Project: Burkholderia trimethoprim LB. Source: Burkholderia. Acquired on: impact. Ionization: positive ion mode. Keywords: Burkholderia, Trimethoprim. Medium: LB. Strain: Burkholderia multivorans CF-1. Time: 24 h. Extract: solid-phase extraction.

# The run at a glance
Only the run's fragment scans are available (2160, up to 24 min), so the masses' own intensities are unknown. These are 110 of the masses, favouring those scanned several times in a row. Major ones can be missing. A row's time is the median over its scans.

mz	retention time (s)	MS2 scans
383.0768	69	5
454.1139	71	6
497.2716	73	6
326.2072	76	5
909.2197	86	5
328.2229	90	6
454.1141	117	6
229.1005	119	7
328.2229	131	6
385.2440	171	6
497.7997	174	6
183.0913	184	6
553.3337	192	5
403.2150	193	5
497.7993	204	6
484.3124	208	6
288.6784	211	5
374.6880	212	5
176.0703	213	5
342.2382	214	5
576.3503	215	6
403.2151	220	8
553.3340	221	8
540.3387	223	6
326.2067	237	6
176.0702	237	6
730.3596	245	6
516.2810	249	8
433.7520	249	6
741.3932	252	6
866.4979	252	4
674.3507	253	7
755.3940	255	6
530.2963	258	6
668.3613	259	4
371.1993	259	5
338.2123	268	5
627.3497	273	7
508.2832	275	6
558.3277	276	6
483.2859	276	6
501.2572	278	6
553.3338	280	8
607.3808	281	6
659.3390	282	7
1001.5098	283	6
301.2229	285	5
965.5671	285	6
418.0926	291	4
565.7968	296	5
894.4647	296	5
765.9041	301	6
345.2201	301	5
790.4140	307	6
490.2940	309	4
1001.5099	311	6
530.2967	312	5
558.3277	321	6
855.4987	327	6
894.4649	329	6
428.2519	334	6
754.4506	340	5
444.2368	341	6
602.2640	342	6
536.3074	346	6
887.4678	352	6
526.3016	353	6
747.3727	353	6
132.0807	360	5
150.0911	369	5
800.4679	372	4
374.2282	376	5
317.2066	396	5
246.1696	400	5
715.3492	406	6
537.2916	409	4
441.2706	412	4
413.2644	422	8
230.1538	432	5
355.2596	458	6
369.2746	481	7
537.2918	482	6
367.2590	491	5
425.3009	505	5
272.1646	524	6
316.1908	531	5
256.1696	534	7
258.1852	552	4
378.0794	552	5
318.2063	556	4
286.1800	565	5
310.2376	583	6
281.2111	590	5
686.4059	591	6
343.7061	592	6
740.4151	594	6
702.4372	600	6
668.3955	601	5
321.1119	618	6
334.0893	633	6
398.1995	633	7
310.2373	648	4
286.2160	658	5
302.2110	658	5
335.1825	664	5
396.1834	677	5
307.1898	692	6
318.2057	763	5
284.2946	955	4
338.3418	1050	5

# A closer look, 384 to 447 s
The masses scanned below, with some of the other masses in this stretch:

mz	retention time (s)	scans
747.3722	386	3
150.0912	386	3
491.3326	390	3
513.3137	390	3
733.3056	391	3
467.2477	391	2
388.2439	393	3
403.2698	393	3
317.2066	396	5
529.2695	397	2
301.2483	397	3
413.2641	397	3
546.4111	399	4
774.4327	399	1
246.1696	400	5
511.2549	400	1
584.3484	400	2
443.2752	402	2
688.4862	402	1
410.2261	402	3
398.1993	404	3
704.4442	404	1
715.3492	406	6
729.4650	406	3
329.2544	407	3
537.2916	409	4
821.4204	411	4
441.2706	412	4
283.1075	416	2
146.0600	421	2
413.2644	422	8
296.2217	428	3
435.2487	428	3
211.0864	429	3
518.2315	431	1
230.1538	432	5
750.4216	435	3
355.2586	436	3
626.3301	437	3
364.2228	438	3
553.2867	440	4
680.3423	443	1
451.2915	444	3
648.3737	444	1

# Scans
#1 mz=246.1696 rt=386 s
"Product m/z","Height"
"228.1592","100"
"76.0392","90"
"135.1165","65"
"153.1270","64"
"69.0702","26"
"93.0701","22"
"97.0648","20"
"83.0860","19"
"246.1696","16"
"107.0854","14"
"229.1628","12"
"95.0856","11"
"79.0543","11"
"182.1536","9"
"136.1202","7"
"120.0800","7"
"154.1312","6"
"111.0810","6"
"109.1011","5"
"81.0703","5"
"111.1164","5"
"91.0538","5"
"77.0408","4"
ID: Putatively 3-hydroxydecanoyl glycine (C12H23NO4, [M+H]+): C(C(=O)NCC(=O)O)C(O)CCCCCCC.
Assigned peaks: 246.1696 = C12H24NO4+ (precursor) | 228.1592 = C12H22NO3+ loss of H2O | 182.1536 = C11H20NO+ loss of CH2O2 + H2O | 153.1270 = C10H17O+ loss of C2H7NO3 | 135.1165 = C10H15+ | 111.1164 = C8H15+ | 111.0810 = C7H11O+ | 109.1011 = C8H13+ | 107.0854 = C8H11+ | 97.0648 = C6H9O+ | 95.0856 = C7H11+ | 93.0701 = C7H9+ | 83.0860 = C6H11+ | 81.0703 = C6H9+ | 79.0543 = C6H7+ | 76.0392 = C2H6NO2+ | 69.0702 = C5H9+

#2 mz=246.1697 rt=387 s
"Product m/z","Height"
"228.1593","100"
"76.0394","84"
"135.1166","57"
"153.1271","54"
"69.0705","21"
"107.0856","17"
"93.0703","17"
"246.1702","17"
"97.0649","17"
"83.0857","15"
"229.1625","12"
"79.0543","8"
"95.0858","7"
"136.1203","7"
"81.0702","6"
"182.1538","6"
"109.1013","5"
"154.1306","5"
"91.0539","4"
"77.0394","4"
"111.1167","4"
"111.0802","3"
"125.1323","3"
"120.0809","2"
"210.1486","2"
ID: C12H23NO4, seen as [M+H]+. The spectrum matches 3-hydroxydecanoyl glycine, CCCCCCCC(O)CC(=O)NCC(=O)O (MSI level 2).
Assigned peaks: 246.1702 = C12H24NO4+ (precursor) | 228.1593 = C12H22NO3+ loss of H2O | 210.1486 = C12H20NO2+ loss of 2 H2O | 182.1538 = C11H20NO+ loss of CH2O2 + H2O | 153.1271 = C10H17O+ loss of C2H7NO3 | 135.1166 = C10H15+ | 125.1323 = C9H17+ | 111.1167 = C8H15+ | 111.0802 = C7H11O+ | 109.1013 = C8H13+ | 107.0856 = C8H11+ | 97.0649 = C6H9O+ | 95.0858 = C7H11+ | 93.0703 = C7H9+ | 83.0857 = C6H11+ | 81.0702 = C6H9+ | 79.0543 = C6H7+ | 76.0394 = C2H6NO2+ | 69.0705 = C5H9+

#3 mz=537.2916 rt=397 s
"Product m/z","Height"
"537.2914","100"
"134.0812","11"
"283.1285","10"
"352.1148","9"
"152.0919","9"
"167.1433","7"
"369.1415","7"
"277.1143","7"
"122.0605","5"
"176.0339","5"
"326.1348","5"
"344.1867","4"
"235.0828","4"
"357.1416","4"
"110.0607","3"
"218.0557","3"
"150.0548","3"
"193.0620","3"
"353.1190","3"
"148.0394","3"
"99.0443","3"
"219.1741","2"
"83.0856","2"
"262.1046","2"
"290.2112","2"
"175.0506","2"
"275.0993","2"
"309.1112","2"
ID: Tentative formulas, best first: C26H41N4O8+ 0.52. If right, neutral C26H40N4O8, [M+H]+. If C26H41N4O8+: peaks explained: 344.1867 C20H26NO4+, 326.1348 C14H20N3O6+, 290.2112 C18H28NO2+, 283.1285 C13H19N2O5+, 277.1143 C9H17N4O6+, 275.0993 C9H15N4O6+, 235.0828 C10H11N4O3+, 219.1741 C15H23O+, 218.0557 C10H8N3O3+, 176.0339 C9H6NO3+, 175.0506 C9H7N2O2+, 167.1433 C11H19O+, 152.0919 C5H14NO4+, 150.0548 C8H8NO2+, 148.0394 C8H6NO2+, 134.0812 C5H12NO3+, 122.0605 C7H8NO+, 110.0607 C6H8NO+, 99.0443 C5H7O2+, 83.0856 C6H11+.

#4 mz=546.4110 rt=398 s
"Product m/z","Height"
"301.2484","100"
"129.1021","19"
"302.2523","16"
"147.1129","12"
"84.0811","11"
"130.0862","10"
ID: Tentative formulas, best first: C28H56N3O7+ 0.20. Low-mass fragments fit 147.1129 C6H15N2O2+, 130.0862 C6H12NO2+, 129.1021 C6H13N2O+, 84.0811 C5H10N+.

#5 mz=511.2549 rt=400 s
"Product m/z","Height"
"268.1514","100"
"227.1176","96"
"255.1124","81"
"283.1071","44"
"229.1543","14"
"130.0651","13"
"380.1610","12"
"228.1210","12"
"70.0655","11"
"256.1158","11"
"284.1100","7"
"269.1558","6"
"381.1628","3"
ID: C27H35N4O6+; most likely C27H34N4O6 as [M+H]+. No structure assigned.
Assigned peaks: 380.1610 = C21H22N3O4+ | 283.1071 = C16H15N2O3+ | 255.1124 = C15H15N2O2+ | 229.1543 = C11H21N2O3+ | 227.1176 = C14H15N2O+ | 130.0651 = C9H8N+ | 70.0655 = C4H8N+

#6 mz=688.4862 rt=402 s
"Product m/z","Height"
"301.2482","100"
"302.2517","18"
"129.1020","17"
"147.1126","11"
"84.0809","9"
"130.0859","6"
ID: Low-mass fragments fit 147.1126 C6H15N2O2+, 129.1020 C6H13N2O+, 84.0809 C5H10N+.

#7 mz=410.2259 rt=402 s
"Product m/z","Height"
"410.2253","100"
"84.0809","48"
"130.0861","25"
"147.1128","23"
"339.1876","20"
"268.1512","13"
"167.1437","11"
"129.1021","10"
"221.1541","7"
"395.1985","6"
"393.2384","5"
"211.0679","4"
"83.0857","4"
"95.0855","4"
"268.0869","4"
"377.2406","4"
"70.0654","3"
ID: Best ion formula, uncertain: C18H33N3NaO6+.
Assigned peaks: 410.2253 = C18H33N3NaO6+ (precursor) | 339.1876 = C15H28N2NaO5+ loss of C3H5NO | 221.1541 = C14H21O2+ | 211.0679 = C7H12N2NaO4+ | 167.1437 = C11H19O+ | 147.1128 = C6H15N2O2+ | 130.0861 = C6H12NO2+ | 129.1021 = C6H13N2O+ | 95.0855 = C7H11+ | 84.0809 = C5H10N+ | 83.0857 = C6H11+ | 70.0654 = C4H8N+

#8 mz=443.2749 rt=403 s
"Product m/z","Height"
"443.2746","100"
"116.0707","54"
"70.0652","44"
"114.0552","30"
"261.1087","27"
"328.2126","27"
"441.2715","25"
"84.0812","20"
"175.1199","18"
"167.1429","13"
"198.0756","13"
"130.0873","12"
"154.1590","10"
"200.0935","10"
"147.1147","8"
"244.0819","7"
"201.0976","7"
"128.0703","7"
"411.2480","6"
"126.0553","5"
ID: Tentative formulas, best first: C22H39N2O7+ 0.48. Mass differences fit CH4O to 411.2480. Low-mass fragments fit 167.1429 C11H19O+, 154.1590 C10H20N+, 126.0553 C6H8NO2+, 116.0707 C5H10NO2+, 114.0552 C5H8NO2+, 84.0812 C5H10N+, 70.0652 C4H8N+.

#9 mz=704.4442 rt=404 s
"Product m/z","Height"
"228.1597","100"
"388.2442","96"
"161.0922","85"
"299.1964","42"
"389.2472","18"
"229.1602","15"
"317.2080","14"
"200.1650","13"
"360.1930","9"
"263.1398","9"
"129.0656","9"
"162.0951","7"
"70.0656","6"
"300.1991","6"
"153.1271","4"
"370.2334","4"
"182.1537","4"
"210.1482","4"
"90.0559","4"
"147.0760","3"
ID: Low-mass fragments fit 161.0922 C6H13N2O3+, 129.0656 C5H9N2O2+, 70.0656 C4H8N+.

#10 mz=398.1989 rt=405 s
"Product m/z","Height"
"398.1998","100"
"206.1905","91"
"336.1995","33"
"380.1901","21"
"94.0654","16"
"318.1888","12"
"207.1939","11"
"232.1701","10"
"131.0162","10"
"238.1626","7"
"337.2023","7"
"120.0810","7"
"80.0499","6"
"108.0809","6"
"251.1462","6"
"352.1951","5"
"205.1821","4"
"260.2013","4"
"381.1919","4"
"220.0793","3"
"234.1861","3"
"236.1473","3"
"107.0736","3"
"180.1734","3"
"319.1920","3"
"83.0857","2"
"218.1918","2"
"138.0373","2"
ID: Tentative formulas, best first: C20H32NO5S+ 0.87. If C20H32NO5S+: fragments: 380.1901 C20H30NO4S+, 352.1951 C19H30NO3S+, 336.1995 C19H30NO2S+, 318.1888 C19H28NOS+, 260.2013 C17H26NO+, 251.1462 C15H23OS+, 238.1626 C14H24NS+, 232.1701 C15H22NO+, 206.1905 C14H24N+, 131.0162 C5H7O2S+, 120.0810 C8H10N+, 108.0809 C7H10N+, 94.0654 C6H8N+, 80.0499 C5H6N+.

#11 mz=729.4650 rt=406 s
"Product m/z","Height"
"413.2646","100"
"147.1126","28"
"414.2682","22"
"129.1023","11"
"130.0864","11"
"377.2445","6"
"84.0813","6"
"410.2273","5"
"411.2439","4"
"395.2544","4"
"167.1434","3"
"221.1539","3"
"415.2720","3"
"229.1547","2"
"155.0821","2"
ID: Low-mass fragments fit 147.1126 C6H15N2O2+, 130.0864 C6H12NO2+, 129.1023 C6H13N2O+, 84.0813 C5H10N+.

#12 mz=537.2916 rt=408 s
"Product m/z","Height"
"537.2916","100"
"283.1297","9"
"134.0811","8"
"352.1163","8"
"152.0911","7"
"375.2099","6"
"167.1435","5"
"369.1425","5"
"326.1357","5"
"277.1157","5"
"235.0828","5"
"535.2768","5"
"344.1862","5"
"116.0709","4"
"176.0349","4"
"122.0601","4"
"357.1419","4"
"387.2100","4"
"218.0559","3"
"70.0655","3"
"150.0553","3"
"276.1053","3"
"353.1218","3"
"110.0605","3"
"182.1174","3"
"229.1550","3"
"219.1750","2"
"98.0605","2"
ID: Low-mass fragments fit 167.1435 C11H19O+, 134.0811 C5H12NO3+, 122.0601 C7H8NO+, 116.0709 C5H10NO2+, 110.0605 C6H8NO+, 98.0605 C5H8NO+, 70.0655 C4H8N+.

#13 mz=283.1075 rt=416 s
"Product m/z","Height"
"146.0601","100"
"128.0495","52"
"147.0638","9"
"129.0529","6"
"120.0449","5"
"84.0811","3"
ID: C16H15N2O3+; most likely C16H14N2O3 as [M+H]+. No structure assigned.
Assigned peaks: 146.0601 = C9H8NO+ | 128.0495 = C9H6N+ | 120.0449 = C7H6NO+

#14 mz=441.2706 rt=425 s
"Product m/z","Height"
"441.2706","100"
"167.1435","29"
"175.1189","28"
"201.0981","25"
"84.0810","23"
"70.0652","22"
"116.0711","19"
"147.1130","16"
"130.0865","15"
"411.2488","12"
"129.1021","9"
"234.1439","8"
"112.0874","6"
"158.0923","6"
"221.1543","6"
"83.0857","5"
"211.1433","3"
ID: C21H37N4O6+; most likely C21H36N4O6 as [M+H]+. No structure assigned. Class: Carboxylic acids and derivatives.
Assigned peaks: 441.2706 = C21H37N4O6+ (precursor) | 234.1439 = C9H20N3O4+ | 221.1543 = C14H21O2+ | 211.1433 = C11H19N2O2+ | 201.0981 = C7H13N4O3+ | 175.1189 = C6H15N4O2+ | 167.1435 = C11H19O+ | 158.0923 = C6H12N3O2+ | 147.1130 = C6H15N2O2+ | 130.0865 = C6H12NO2+ | 129.1021 = C6H13N2O+ | 116.0711 = C5H10NO2+ | 112.0874 = C5H10N3+ | 84.0810 = C5H10N+ | 83.0857 = C6H11+ | 70.0652 = C4H8N+

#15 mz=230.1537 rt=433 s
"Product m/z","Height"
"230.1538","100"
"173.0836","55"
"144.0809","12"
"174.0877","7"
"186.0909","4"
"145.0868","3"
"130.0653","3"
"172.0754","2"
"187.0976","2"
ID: [M+H]+ of C15H19NO; best candidate, uncertain: 3-Methyl-2-pentyl-1H-quinolin-4-one, CCCCCc1[nH]c2ccccc2c(=O)c1C. Class: Quinolines and derivatives.
Assigned peaks: 230.1538 = C15H20NO+ (precursor) | 186.0909 = C12H12NO+ loss of C3H8 | 173.0836 = C11H11NO+• | 144.0809 = C10H10N+ loss of C5H10O | 130.0653 = C9H8N+
Ranked candidates for C15H19NO [M+H]+: 3-Methyl-2-pentyl-1H-quinolin-4-one, CCCCCc1[nH]c2ccccc2c(=O)c1C 62% | 1-Methyl-2-pentyl-4(1H)-quinolinone, CCCCCc1cc(=O)c2ccccc2n1C 4% | 2-methyl-3-pentyl-1H-quinolin-4-one, CCCCCc1c(C)[nH]c2ccccc2c1=O 4% | other 30%

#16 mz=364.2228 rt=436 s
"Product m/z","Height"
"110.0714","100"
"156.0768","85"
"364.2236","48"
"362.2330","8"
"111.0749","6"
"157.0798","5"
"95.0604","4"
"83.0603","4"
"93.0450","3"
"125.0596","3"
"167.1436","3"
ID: Tentative formulas, best first: C19H30N3O4+ 0.77. If right, neutral C19H29N3O4, [M+H]+. If C19H30N3O4+: fragment formulas: 156.0768 C6H10N3O2+, 110.0714 C5H8N3+, 95.0604 C5H7N2+.

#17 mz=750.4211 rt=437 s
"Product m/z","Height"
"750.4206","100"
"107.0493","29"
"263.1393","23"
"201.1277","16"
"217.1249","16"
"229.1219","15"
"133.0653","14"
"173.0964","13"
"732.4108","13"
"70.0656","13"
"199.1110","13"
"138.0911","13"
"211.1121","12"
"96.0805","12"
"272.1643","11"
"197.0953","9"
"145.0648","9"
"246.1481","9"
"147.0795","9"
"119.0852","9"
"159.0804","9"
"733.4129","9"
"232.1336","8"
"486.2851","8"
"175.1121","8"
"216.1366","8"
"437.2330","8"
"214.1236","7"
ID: Mass differences fit H2O to 732.4108. Low-mass fragments fit 138.0911 C8H12NO+, 119.0852 C9H11+, 107.0493 C7H7O+, 96.0805 C6H10N+, 70.0656 C4H8N+.

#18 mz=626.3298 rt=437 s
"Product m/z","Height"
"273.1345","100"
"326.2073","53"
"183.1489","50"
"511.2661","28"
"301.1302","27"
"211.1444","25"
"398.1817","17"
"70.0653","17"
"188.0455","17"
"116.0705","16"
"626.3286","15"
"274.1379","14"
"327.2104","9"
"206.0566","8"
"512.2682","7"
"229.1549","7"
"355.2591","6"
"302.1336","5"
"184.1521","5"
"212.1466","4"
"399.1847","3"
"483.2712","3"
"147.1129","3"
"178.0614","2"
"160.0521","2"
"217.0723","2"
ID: C31H44N7O7+; most likely C31H43N7O7 as [M+H]+. No structure assigned.
Assigned peaks: 626.3286 = C31H44N7O7+ (precursor) | 511.2661 = C26H35N6O5+ | 398.1817 = C20H24N5O4+ | 301.1302 = C15H17N4O3+ | 273.1345 = C14H17N4O2+ | 229.1549 = C11H21N2O3+ | 211.1444 = C11H19N2O2+ | 206.0566 = C9H8N3O3+ | 188.0455 = C9H6N3O2+ | 183.1489 = C10H19N2O+ | 116.0705 = C5H10NO2+ | 70.0653 = C4H8N+

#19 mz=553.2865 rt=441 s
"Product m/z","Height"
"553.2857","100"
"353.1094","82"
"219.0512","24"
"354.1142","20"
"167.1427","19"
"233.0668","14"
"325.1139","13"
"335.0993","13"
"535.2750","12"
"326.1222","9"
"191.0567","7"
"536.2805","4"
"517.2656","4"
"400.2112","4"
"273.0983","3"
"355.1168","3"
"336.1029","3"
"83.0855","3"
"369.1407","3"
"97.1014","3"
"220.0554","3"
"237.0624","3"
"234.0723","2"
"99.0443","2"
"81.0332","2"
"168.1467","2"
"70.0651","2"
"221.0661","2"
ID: Tentative formulas, best first: C26H41N4O9+ 0.48. Mass differences fit H2O to 535.2750.

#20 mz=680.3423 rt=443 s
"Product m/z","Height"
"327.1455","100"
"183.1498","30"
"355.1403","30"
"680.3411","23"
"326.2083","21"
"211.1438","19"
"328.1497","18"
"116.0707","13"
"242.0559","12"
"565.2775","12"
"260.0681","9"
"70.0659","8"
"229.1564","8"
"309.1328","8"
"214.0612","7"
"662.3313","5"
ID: Best ion formula, uncertain: C34H46N7O8+.
Assigned peaks: 680.3411 = C34H46N7O8+ (precursor) | 662.3313 = C34H44N7O7+ loss of H2O | 355.1403 = C18H19N4O4+ | 327.1455 = C17H19N4O3+ | 309.1328 = C16H21O6+ | 242.0559 = C12H8N3O3+ | 214.0612 = C11H8N3O2+ | 211.1438 = C11H19N2O2+ | 183.1498 = C10H19N2O+ | 116.0707 = C5H10NO2+ | 70.0659 = C4H8N+

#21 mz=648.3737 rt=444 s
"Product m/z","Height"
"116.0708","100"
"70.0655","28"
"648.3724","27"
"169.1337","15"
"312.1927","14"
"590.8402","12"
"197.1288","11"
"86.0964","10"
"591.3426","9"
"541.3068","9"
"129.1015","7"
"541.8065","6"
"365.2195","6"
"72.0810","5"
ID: Low-mass fragments fit 169.1337 C9H17N2O+, 116.0708 C5H10NO2+, 86.0964 C5H12N+, 72.0810 C4H10N+, 70.0655 C4H8N+.

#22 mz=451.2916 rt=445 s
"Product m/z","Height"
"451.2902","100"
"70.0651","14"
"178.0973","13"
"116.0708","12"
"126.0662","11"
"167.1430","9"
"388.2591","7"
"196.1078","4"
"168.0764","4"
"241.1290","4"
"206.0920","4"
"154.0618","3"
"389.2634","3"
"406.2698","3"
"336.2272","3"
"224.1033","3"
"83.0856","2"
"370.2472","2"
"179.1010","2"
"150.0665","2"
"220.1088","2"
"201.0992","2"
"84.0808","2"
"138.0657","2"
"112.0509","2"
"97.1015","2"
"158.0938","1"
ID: Best ion formula, uncertain: C23H39N4O5+.
Assigned peaks: 451.2902 = C23H39N4O5+ (precursor) | 406.2698 = C22H36N3O4+ loss of CH3NO | 388.2591 = C22H34N3O3+ loss of CH5NO2 | 370.2472 = C22H32N3O2+ | 336.2272 = C18H30N3O3+ | 241.1290 = C10H17N4O3+ | 224.1033 = C10H14N3O3+ | 220.1088 = C11H14N3O2+ | 206.0920 = C10H12N3O2+ | 196.1078 = C9H14N3O2+ | 178.0973 = C9H12N3O+ | 168.0764 = C7H10N3O2+ | 167.1430 = C11H19O+ | 154.0618 = C6H8N3O2+ | 150.0665 = C7H8N3O+ | 138.0657 = C6H8N3O+ | 126.0662 = C5H8N3O+ | 116.0708 = C5H10NO2+ | 112.0509 = C4H6N3O+ | 97.1015 = C7H13+ | 84.0808 = C5H10N+ | 83.0856 = C6H11+ | 70.0651 = C4H8N+

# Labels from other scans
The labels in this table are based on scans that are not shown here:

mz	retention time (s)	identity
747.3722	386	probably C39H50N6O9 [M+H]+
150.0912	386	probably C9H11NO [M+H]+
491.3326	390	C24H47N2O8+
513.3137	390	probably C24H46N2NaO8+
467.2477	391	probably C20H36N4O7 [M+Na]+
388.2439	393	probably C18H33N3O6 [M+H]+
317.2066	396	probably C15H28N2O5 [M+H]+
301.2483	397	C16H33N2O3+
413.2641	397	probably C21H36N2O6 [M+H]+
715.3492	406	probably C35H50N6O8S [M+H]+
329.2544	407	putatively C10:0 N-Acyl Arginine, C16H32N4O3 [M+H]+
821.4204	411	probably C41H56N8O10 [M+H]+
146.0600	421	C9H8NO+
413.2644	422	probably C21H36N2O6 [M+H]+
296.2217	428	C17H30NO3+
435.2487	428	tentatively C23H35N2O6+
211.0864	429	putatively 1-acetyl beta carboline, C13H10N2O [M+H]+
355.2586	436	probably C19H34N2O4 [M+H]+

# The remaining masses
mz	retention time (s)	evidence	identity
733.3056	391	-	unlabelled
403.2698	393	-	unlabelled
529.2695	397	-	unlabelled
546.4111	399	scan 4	unlabelled
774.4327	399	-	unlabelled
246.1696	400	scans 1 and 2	putatively 3-hydroxydecanoyl glycine, C12H23NO4 [M+H]+
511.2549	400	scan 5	probably C27H34N4O6 [M+H]+
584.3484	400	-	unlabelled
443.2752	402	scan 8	unlabelled
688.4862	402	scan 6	unlabelled
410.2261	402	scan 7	tentatively C18H33N3NaO6+
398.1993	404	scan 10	unlabelled
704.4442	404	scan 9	unlabelled
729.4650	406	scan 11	unlabelled
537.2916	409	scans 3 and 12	unlabelled
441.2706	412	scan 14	probably C21H36N4O6 [M+H]+
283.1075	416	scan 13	probably C16H14N2O3 [M+H]+
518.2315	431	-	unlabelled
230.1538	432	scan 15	tentatively 3-Methyl-2-pentyl-1H-quinolin-4-one, C15H19NO [M+H]+
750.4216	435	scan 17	unlabelled
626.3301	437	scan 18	probably C31H43N7O7 [M+H]+
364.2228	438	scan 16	unlabelled
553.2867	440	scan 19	unlabelled
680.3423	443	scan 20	tentatively C34H46N7O8+
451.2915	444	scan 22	tentatively C23H39N4O5+
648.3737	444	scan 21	unlabelled